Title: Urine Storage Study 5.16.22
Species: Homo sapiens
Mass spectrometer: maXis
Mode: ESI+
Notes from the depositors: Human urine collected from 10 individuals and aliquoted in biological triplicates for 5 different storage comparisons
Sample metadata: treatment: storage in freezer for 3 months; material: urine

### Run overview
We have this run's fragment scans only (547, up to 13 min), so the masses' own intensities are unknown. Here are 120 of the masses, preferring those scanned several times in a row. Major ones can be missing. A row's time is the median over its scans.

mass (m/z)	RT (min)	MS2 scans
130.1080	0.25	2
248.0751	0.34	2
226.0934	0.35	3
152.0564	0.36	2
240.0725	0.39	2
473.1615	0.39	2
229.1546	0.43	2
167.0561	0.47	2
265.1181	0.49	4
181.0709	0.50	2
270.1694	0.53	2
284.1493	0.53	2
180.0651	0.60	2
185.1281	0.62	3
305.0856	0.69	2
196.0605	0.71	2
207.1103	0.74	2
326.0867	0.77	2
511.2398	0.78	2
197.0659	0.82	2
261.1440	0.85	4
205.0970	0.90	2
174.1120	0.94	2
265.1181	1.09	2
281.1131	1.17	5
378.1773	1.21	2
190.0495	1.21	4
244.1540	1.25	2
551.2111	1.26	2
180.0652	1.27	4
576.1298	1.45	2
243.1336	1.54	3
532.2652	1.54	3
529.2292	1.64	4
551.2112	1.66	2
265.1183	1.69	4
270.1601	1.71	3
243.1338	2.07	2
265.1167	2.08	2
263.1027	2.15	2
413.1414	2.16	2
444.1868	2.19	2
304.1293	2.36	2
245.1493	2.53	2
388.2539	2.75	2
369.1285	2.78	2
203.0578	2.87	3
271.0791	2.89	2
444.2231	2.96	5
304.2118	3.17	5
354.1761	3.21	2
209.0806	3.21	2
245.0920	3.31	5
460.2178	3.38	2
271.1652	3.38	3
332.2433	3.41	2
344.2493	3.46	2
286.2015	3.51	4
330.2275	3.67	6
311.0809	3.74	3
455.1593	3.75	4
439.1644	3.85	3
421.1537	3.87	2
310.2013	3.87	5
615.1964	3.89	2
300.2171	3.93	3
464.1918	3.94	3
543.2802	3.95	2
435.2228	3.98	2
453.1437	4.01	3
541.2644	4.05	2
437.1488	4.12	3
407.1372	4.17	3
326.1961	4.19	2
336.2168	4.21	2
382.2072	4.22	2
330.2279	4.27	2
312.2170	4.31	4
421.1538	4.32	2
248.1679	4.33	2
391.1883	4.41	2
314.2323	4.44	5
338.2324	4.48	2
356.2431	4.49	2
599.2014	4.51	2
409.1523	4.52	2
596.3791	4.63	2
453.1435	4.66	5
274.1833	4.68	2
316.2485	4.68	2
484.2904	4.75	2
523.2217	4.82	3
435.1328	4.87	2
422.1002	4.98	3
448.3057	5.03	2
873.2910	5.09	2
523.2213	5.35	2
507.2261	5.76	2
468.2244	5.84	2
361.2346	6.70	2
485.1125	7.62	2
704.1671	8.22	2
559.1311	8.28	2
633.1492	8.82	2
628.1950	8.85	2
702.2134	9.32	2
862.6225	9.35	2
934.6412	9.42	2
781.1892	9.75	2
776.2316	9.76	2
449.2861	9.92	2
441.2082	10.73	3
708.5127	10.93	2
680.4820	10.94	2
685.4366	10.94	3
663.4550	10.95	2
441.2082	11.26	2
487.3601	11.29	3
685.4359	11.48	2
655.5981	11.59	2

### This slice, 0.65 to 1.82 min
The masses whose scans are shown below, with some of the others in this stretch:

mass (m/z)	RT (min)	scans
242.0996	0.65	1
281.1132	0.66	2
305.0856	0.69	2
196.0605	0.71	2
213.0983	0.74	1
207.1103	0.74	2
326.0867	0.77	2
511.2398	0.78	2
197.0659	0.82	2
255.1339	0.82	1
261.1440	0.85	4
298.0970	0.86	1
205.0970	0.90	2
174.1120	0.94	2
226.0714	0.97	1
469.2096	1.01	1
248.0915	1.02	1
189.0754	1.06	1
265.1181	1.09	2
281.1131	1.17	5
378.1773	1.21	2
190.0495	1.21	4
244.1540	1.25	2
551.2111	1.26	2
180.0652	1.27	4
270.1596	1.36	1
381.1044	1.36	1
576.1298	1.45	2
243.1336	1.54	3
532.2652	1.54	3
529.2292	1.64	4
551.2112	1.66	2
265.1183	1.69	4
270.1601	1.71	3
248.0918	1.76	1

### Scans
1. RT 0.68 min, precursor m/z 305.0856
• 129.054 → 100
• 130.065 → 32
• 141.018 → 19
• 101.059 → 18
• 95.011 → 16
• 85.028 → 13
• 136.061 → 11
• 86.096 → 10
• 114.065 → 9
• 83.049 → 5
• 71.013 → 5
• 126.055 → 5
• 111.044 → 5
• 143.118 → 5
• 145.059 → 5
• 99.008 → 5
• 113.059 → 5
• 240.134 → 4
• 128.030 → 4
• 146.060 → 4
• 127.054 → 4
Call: Neutral losses: C6H8O6 to 129.054. Small ions: 141.018 C6H5O4+, 129.054 C6H9O3+, 126.055 C6H8NO2+, 111.044 C6H7O2+, 86.096 C5H12N+, 85.028 C4H5O2+, 83.049 C5H7O+, 71.013 C3H3O2+. No confident formula. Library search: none.

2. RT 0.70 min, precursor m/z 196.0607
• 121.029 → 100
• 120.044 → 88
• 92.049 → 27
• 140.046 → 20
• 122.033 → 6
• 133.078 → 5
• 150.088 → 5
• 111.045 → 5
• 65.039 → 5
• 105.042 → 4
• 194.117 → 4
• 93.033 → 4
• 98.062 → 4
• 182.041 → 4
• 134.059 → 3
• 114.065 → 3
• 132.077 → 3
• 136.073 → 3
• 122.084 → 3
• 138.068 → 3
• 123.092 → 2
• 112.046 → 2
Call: Likely formula C9H9NO4 ([M+H]+, ion C9H10NO4+). This scan alone may not settle the call.
Fragment ions: 140.046: C7H8O3+•; 120.044: C7H6NO+ (C2H4O3 lost); 93.033: C6H5O+; 92.049: C6H6N+; 65.039: C5H5+
Structure candidates for C9H9NO4 [M+H]+, most likely first: Salicyluric acid, O=C(O)CNC(=O)c1ccccc1O (0.06); 4-Hydroxyhippuric acid, O=C(O)CNC(=O)c1ccc(O)cc1 (0.03); m-Hydroxyhippuric acid, O=C(O)CNC(=O)c1cccc(O)c1 (0.03); not listed (0.88)

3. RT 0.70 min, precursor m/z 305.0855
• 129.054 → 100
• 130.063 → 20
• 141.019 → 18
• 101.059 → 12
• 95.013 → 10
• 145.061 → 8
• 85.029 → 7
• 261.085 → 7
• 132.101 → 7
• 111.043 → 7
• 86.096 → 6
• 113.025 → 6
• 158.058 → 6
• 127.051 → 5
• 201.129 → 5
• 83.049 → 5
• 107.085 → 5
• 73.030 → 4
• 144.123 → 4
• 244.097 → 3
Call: Likely formula C12H16O9 ([M+H]+, ion C12H17O9+). This scan alone may not settle the call.
Fragment ions: 129.054: C6H9O3+; 107.085: C8H11+; 101.059: C5H9O2+; 95.013: C5H3O2+; 83.049: C5H7O+

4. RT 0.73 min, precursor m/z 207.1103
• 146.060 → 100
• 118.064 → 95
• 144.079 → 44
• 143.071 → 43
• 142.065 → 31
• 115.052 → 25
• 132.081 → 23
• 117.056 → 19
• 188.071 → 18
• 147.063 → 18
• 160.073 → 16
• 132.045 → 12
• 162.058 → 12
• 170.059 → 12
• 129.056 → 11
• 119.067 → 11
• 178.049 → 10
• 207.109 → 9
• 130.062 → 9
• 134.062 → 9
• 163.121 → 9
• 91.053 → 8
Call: The ion is C9H16N2NaO2+. Another ion of the same compound would help confirm this.
Fragment ions: 207.109: precursor; 163.121: C8H16N2Na+ (CO2 lost); 160.073: C8H11NNaO+ (CH5NO lost); 144.079: C8H11NNa+ (CH5NO2 lost); 132.081: C9H10N+; 130.062: C7H9NNa+ (C2H7NO2 lost); 118.064: C8H8N+; 117.056: C8H7N+•; 91.053: C7H7+

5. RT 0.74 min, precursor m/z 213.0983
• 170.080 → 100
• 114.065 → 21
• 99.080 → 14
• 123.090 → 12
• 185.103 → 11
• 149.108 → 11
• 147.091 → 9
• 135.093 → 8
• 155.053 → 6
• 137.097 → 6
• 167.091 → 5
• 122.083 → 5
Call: Likely formula C8H12N4O3 ([M+H]+, ion C8H13N4O3+).

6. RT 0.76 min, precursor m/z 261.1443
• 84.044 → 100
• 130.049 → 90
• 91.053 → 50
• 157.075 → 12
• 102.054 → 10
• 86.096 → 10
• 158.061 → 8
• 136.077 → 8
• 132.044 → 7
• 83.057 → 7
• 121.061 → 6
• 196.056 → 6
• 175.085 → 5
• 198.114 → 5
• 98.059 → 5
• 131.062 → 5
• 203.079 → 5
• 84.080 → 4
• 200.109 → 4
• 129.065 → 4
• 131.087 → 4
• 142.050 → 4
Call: Likely formula C11H20N2O5 ([M+H]+, ion C11H21N2O5+). Class: Carboxylic acids and derivatives.
Fragment ions: 157.075: C10H9N2+; 132.044: C8H6NO+; 130.049: C5H8NO3+; 121.061: C3H9N2O3+; 102.054: C4H8NO2+; 98.059: C5H8NO+; 91.053: C7H7+; 86.096: C5H12N+; 84.044: C4H6NO+

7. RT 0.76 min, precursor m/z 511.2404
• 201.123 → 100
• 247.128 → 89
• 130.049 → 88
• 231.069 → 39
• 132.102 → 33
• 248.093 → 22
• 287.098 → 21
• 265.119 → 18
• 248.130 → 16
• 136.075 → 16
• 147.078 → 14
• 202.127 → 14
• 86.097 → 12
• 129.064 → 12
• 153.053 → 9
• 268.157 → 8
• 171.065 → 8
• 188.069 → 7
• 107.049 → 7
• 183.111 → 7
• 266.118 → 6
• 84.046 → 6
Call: Ion formula probably C23H35N4O9+.
Fragment ions: 287.098: C10H15N4O6+; 266.118: C17H16NO2+; 265.119: C16H15N3O+•; 248.093: C16H12N2O+•; 247.128: C10H19N2O5+; 201.123: C9H17N2O3+; 188.069: C11H10NO2+; 147.078: C8H9N3+•; 136.075: C8H10NO+; 132.102: C6H14NO2+; 130.049: C5H8NO3+; 107.049: C7H7O+; 86.097: C5H12N+

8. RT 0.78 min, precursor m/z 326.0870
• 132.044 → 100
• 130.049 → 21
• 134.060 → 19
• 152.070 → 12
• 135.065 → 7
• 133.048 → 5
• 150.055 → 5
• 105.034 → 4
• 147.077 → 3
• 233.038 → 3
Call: The ion is C14H16NO8+.
Fragment ions: 152.070: C8H10NO2+; 150.055: C8H8NO2+; 134.060: C8H8NO+; 132.044: C8H6NO+; 130.049: C5H8NO3+

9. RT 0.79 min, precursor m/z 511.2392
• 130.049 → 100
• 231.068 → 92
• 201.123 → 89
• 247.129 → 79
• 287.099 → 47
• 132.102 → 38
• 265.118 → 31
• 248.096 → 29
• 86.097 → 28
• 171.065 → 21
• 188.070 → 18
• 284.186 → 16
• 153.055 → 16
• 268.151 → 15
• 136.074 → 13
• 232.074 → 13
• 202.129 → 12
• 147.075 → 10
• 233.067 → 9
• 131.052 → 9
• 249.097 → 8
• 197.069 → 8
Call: Ion formula probably C23H35N4O9+.
Fragment ions: 287.099: C12H17NO7+•; 284.186: C15H26NO4+; 265.118: C13H17N2O4+; 247.129: C10H19N2O5+; 201.123: C9H17N2O3+; 188.070: C11H10NO2+; 147.075: C5H11N2O3+; 136.074: C8H10NO+; 132.102: C6H14NO2+; 130.049: C5H8NO3+; 86.097: C5H12N+

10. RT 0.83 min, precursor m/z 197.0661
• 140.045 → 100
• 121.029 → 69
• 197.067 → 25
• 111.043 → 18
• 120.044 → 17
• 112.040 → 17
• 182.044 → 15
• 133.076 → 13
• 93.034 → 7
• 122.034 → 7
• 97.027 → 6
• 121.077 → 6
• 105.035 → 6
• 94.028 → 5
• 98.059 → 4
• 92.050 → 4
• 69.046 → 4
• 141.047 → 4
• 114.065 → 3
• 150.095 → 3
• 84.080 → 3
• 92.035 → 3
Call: [M+H]+ of C7H8N4O3; best candidate, uncertain: 1,7-dimethyluric acid, Cn1c(=O)[nH]c2[nH]c(=O)n(C)c2c1=O. Class: Imidazopyrimidines.
Fragment ions: 197.067: precursor; 140.045: C5H6N3O2+ (C2H3NO lost); 112.040: C5H6NO2+ (C2H3N3O lost); 94.028: C5H4NO+
Structure candidates for C7H8N4O3 [M+H]+, most likely first: 1,7-dimethyluric acid, Cn1c(=O)[nH]c2[nH]c(=O)n(C)c2c1=O (0.60); 1,3-dimethyluric acid, Cn1c(=O)c2[nH]c(=O)[nH]c2n(C)c1=O (0.10); 1,9-dimethyluric acid, Cn1c(=O)[nH]c2c([nH]c(=O)n2C)c1=O (0.03); not listed (0.27)

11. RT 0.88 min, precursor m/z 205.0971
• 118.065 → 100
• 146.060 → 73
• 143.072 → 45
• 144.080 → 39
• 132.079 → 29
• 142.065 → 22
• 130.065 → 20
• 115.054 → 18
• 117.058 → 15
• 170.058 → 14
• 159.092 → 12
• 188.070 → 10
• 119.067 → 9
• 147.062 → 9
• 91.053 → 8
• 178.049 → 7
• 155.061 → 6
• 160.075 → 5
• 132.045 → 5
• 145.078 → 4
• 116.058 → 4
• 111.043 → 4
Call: Level 2: Tryptophan | C11H12N2O2 | [M+H]+ | NC(Cc1c[nH]c2ccccc12)C(=O)O.
Fragment ions: 188.070: C11H10NO2+ (NH3 lost); 146.060: C9H8NO+ (C2H5NO lost); 144.080: C10H10N+ (CH3NO2 lost); 143.072: C10H9N+•; 142.065: C10H8N+ (CH5NO2 lost); 130.065: C9H8N+ indolylmethyl (quinolinium); 118.065: C8H8N+ (piece *c1c[nH]c2ccccc12); 115.054: C9H7+ (C2H6N2O2 lost); 91.053: C7H7+

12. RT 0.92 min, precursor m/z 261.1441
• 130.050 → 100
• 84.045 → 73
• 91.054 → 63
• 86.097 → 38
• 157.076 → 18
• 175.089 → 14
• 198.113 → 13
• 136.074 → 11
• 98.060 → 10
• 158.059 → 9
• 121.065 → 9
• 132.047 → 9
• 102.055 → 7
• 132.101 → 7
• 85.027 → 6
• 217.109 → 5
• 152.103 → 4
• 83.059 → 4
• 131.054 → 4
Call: Likely formula C11H20N2O5 ([M+H]+, ion C11H21N2O5+).
Fragment ions: 158.059: C10H8NO+; 157.076: C10H9N2+; 136.074: C8H10NO+; 132.101: C6H14NO2+; 130.050: C5H8NO3+; 121.065: C8H9O+; 102.055: C4H8NO2+; 98.060: C5H8NO+; 91.054: C7H7+; 86.097: C5H12N+; 84.045: C4H6NO+; 83.059: C4H7N2+

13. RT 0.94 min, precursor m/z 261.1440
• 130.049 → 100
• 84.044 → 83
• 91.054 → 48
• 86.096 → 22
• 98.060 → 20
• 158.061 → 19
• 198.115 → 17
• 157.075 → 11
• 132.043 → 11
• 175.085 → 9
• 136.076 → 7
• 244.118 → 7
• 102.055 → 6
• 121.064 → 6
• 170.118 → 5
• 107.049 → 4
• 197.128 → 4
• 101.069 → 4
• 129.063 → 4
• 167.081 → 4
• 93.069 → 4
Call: Likely formula C11H20N2O5 ([M+H]+, ion C11H21N2O5+). Class: Carboxylic acids and derivatives.
Fragment ions: 244.118: C11H18NO5+ (NH3 lost); 197.128: C10H17N2O2+ (CH2O2 + H2O lost); 175.085: C10H11N2O+; 167.081: C8H11N2O2+; 157.075: C10H9N2+; 136.076: C8H10NO+; 132.043: C8H6NO+; 130.049: C5H8NO3+; 121.064: C8H9O+; 107.049: C7H7O+; 102.055: C4H8NO2+; 98.060: C5H8NO+; 91.054: C7H7+; 86.096: C5H12N+; 84.044: C4H6NO+

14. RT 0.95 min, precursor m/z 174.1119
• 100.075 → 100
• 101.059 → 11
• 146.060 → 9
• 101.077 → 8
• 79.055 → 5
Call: Likely formula C8H15NO3 ([M+H]+, ion C8H16NO3+).
Fragment ions: 101.059: C5H9O2+ (C3H7NO lost); 100.075: C5H10NO+ (C3H6O2 lost)
Structure candidates for C8H15NO3 [M+H]+, most likely first: methyl 3-morpholin-4-ylpropanoate, COC(=O)CCN1CCOCC1 (0.12); not listed (0.88)

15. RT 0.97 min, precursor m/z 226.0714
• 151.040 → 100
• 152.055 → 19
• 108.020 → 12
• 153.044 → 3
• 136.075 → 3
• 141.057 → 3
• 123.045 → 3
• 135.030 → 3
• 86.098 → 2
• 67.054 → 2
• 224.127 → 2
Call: The ion is C10H12NO5+. This scan alone may not settle the call.

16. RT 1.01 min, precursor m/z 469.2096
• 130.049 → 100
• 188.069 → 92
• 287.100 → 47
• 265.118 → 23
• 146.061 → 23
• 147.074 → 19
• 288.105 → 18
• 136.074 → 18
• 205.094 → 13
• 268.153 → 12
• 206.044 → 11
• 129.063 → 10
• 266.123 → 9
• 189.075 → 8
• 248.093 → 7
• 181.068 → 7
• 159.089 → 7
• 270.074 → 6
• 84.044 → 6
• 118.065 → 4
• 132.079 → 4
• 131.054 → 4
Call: Ion formula probably C24H29N4O6+. This scan alone may not settle the call.
Fragment ions: 287.100: C15H15N2O4+; 268.153: C14H22NO4+; 265.118: C13H17N2O4+; 206.044: C10H8NO4+; 188.069: C11H10NO2+; 146.061: C9H8NO+; 136.074: C6H8N4+•; 130.049: C5H8NO3+; 118.065: C8H8N+; 84.044: C4H6NO+

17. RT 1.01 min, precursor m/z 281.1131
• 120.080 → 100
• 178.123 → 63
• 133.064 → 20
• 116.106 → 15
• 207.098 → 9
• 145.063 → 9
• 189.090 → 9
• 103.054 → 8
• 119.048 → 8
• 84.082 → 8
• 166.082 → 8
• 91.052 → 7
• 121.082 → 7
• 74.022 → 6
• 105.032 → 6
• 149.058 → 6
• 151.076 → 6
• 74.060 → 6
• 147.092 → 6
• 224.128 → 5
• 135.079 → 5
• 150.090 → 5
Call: Ion formula probably C13H17N2O5+. Class: Carboxylic acids and derivatives.
Fragment ions: 189.090: C12H13O2+ (CH4N2O3 lost); 178.123: C11H16NO+; 150.090: C9H12NO+; 149.058: C9H9O2+; 147.092: C9H11N2+; 133.064: C9H9O+; 120.080: C8H10N+; 119.048: C8H7O+; 105.032: C7H5O+; 103.054: C8H7+; 74.060: C3H8NO+
Structure candidates for C13H16N2O5 [M+H]+, most likely first: H-phe-asp-oh, NC(Cc1ccccc1)C(=O)NC(CC(=O)O)C(=O)O (0.21); Asp-Phe, NC(CC(=O)O)C(=O)NC(Cc1ccccc1)C(=O)O (0.09); beta-aspartyl-phenylalanine, NC(CC(=O)NC(Cc1ccccc1)C(=O)O)C(=O)O (0.03); not listed (0.67)

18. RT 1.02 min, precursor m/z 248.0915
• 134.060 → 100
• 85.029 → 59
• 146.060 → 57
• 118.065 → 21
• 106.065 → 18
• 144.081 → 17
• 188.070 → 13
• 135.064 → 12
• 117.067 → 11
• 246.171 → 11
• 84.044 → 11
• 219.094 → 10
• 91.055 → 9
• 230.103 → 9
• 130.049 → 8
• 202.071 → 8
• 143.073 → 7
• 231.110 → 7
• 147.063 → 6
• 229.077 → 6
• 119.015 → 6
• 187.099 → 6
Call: Ion formula probably C13H14NO4+.
Fragment ions: 188.070: C11H10NO2+ (C2H4O2 lost); 146.060: C9H8NO+; 144.081: C10H10N+; 134.060: C8H8NO+; 130.049: C5H8NO3+; 118.065: C8H8N+; 106.065: C7H8N+; 91.055: C7H7+; 85.029: C4H5O2+; 84.044: C4H6NO+

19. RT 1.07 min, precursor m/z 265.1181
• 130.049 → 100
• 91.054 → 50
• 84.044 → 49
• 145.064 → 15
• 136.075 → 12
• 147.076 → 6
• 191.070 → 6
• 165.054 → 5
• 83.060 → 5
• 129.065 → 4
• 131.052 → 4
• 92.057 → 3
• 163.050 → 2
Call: C13H16N2O4, seen as [M+H]+. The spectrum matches Phenylacetylglutamine, NC(=O)CCC(NC(=O)Cc1ccccc1)C(=O)O (MSI level 2).
Fragment ions: 147.076: C5H11N2O3+ (piece *NC(CCC(N)=O)C(=O)O); 136.075: C8H10NO+ (piece *NC(=O)Cc1ccccc1); 130.049: C5H8NO3+ (piece *C(CCC(N)=O)C(=O)O); 129.065: C5H9N2O2+; 91.054: C7H7+ benzyl/tropylium; 84.044: C4H6NO+; 83.060: C4H7N2+

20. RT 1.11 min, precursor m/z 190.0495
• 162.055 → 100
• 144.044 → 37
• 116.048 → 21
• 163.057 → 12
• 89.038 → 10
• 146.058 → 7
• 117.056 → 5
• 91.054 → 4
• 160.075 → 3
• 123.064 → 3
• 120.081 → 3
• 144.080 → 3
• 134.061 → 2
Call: [M+H]+ of C10H7NO3. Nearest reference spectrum Kynurenic acid, O=C(O)c1cc(=O)c2ccccc2[nH]1; the fit is partial, so an isomer is as likely. Alternative with the same formula: 1-oxo-1,2-dihydroisoquinoline-3-carboxylic acid (O=C(O)c1cc2ccccc2c(=O)[nH]1).
Fragment ions: 162.055: C9H8NO2+ (CO lost); 144.044: C9H6NO+ (CH2O2 lost); 116.048: C8H6N+ (C2H2O3 lost); 89.038: C7H5+

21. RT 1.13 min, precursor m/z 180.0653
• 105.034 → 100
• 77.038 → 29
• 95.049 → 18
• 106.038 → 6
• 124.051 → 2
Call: The ion is C9H10NO3+. Another ion of the same compound would help confirm this.
Fragment ions: 105.034: C7H5O+ (C2H5NO2 lost); 95.049: C6H7O+ (C3H3NO2 lost); 77.038: C6H5+

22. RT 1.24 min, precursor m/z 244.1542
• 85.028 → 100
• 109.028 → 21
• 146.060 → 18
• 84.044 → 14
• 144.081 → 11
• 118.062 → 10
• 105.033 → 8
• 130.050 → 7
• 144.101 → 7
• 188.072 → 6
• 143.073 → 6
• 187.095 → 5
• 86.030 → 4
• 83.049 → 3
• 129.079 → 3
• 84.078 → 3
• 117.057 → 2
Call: The ion is C12H22NO4+.
Fragment ions: 187.095: C9H15O4+ (C3H7N lost); 146.060: C9H8NO+; 144.101: C7H14NO2+; 144.081: C10H10N+; 130.050: C5H8NO3+; 109.028: C6H5O2+; 105.033: C7H5O+; 85.028: C4H5O2+; 84.044: C4H6NO+

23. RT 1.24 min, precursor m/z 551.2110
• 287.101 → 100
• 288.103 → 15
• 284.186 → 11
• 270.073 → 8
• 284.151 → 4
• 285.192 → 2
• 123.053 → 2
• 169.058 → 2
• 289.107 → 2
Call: The ion is C26H32N4NaO8+.
Fragment ions: 270.073: C13H13NNaO4+

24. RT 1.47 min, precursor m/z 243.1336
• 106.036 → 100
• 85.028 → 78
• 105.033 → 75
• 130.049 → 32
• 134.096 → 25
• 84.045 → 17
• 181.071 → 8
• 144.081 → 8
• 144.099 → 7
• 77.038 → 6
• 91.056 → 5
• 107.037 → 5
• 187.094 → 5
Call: Ion formula probably C11H19N2O4+.
Fragment ions: 134.096: C9H12N+; 130.049: C5H8NO3+; 105.033: C7H5O+; 85.028: C4H5O2+; 84.045: C4H6NO+; 77.038: C6H5+

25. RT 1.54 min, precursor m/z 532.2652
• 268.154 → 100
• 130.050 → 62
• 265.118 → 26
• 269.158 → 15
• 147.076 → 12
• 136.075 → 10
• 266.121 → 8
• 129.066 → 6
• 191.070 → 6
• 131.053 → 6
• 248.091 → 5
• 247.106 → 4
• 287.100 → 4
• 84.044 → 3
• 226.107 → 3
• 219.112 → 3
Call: Small ions: 147.076 C5H11N2O3+, 136.075 C8H10NO+, 130.050 C5H8NO3+. Candidate ion formulas, none certain: C27H38N3O8+, score 0.24. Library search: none.

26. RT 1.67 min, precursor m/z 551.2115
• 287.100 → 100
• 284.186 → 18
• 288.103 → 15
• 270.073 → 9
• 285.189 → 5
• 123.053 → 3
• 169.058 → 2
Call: The ion is C26H32N4NaO8+.
Fragment ions: 284.186: C15H26NO4+; 270.073: C13H13NNaO4+

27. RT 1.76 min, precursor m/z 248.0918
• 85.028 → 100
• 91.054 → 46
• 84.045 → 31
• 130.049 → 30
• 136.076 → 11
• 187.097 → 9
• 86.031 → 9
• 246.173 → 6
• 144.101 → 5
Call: Likely formula C13H13NO4 ([M+H]+, ion C13H14NO4+).
Fragment ions: 136.076: C8H10NO+; 130.049: C5H8NO3+; 91.054: C7H7+; 85.028: C4H5O2+; 84.045: C4H6NO+

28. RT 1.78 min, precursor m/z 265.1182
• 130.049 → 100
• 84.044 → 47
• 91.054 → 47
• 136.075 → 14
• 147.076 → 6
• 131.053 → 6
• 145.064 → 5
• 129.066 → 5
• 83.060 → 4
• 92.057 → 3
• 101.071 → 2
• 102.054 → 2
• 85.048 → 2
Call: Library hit: Phenylacetylglutamine; C13H16N2O4; [M+H]+; N(C(=O)Cc1ccccc1)C(CCC(N)=O)C(=O)O.
Fragment ions: 147.076: C5H11N2O3+ (piece *NC(CCC(N)=O)C(=O)O); 136.075: C8H10NO+ (piece *NC(=O)Cc1ccccc1); 130.049: C5H8NO3+ (piece *C(CCC(N)=O)C(=O)O); 129.066: C5H9N2O2+; 102.054: C4H8NO2+; 101.071: C4H9N2O+; 91.054: C7H7+ benzyl/tropylium; 84.044: C4H6NO+; 83.060: C4H7N2+

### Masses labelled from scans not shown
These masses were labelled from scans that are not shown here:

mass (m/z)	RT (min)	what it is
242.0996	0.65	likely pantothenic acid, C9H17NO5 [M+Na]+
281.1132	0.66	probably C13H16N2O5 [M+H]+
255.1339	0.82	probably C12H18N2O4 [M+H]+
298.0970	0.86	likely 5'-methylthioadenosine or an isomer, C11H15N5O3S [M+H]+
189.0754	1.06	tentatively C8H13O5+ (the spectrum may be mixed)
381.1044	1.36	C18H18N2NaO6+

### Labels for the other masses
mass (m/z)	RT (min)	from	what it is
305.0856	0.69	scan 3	probably C12H16O9 [M+H]+
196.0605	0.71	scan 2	probably C9H9NO4 [M+H]+
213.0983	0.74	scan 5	probably C8H12N4O3 [M+H]+
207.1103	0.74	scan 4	probably C9H16N2NaO2+
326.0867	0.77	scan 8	C14H16NO8+
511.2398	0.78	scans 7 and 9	tentatively C23H35N4O9+
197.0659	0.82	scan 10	tentatively 1,7-dimethyluric acid, C7H8N4O3 [M+H]+
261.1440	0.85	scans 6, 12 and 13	probably C11H20N2O5 [M+H]+
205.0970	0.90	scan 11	putatively Tryptophan, C11H12N2O2 [M+H]+
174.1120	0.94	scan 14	probably C8H15NO3 [M+H]+
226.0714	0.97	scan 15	probably C10H12NO5+
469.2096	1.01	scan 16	tentatively C24H29N4O6+
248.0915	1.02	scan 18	tentatively C13H14NO4+
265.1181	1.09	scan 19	putatively Phenylacetylglutamine, C13H16N2O4 [M+H]+
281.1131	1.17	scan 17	tentatively C13H17N2O5+
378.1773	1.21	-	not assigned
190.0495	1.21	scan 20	tentatively Kynurenic acid or an isomer, C10H7NO3 [M+H]+
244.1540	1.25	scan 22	C12H22NO4+
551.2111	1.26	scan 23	C26H32N4NaO8+
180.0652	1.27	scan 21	probably C9H10NO3+
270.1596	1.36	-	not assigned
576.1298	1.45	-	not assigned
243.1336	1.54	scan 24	tentatively C11H19N2O4+
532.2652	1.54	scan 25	not assigned
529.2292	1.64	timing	probably [2M+H]+ of the molecule that gives 265.1183 (putatively Phenylacetylglutamine)
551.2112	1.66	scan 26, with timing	probably [2M+Na]+ of the molecule that gives 265.1183 (putatively Phenylacetylglutamine)
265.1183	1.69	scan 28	putatively Phenylacetylglutamine, C13H16N2O4 [M+H]+
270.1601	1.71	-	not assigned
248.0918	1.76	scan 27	probably C13H13NO4 [M+H]+

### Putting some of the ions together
- At 1.69 min, 3 masses probably come from one molecule, putatively Phenylacetylglutamine (C13H16N2O4): 265.1183 [M+H]+, 529.2292 [2M+H]+ and 551.2112 [2M+Na]+.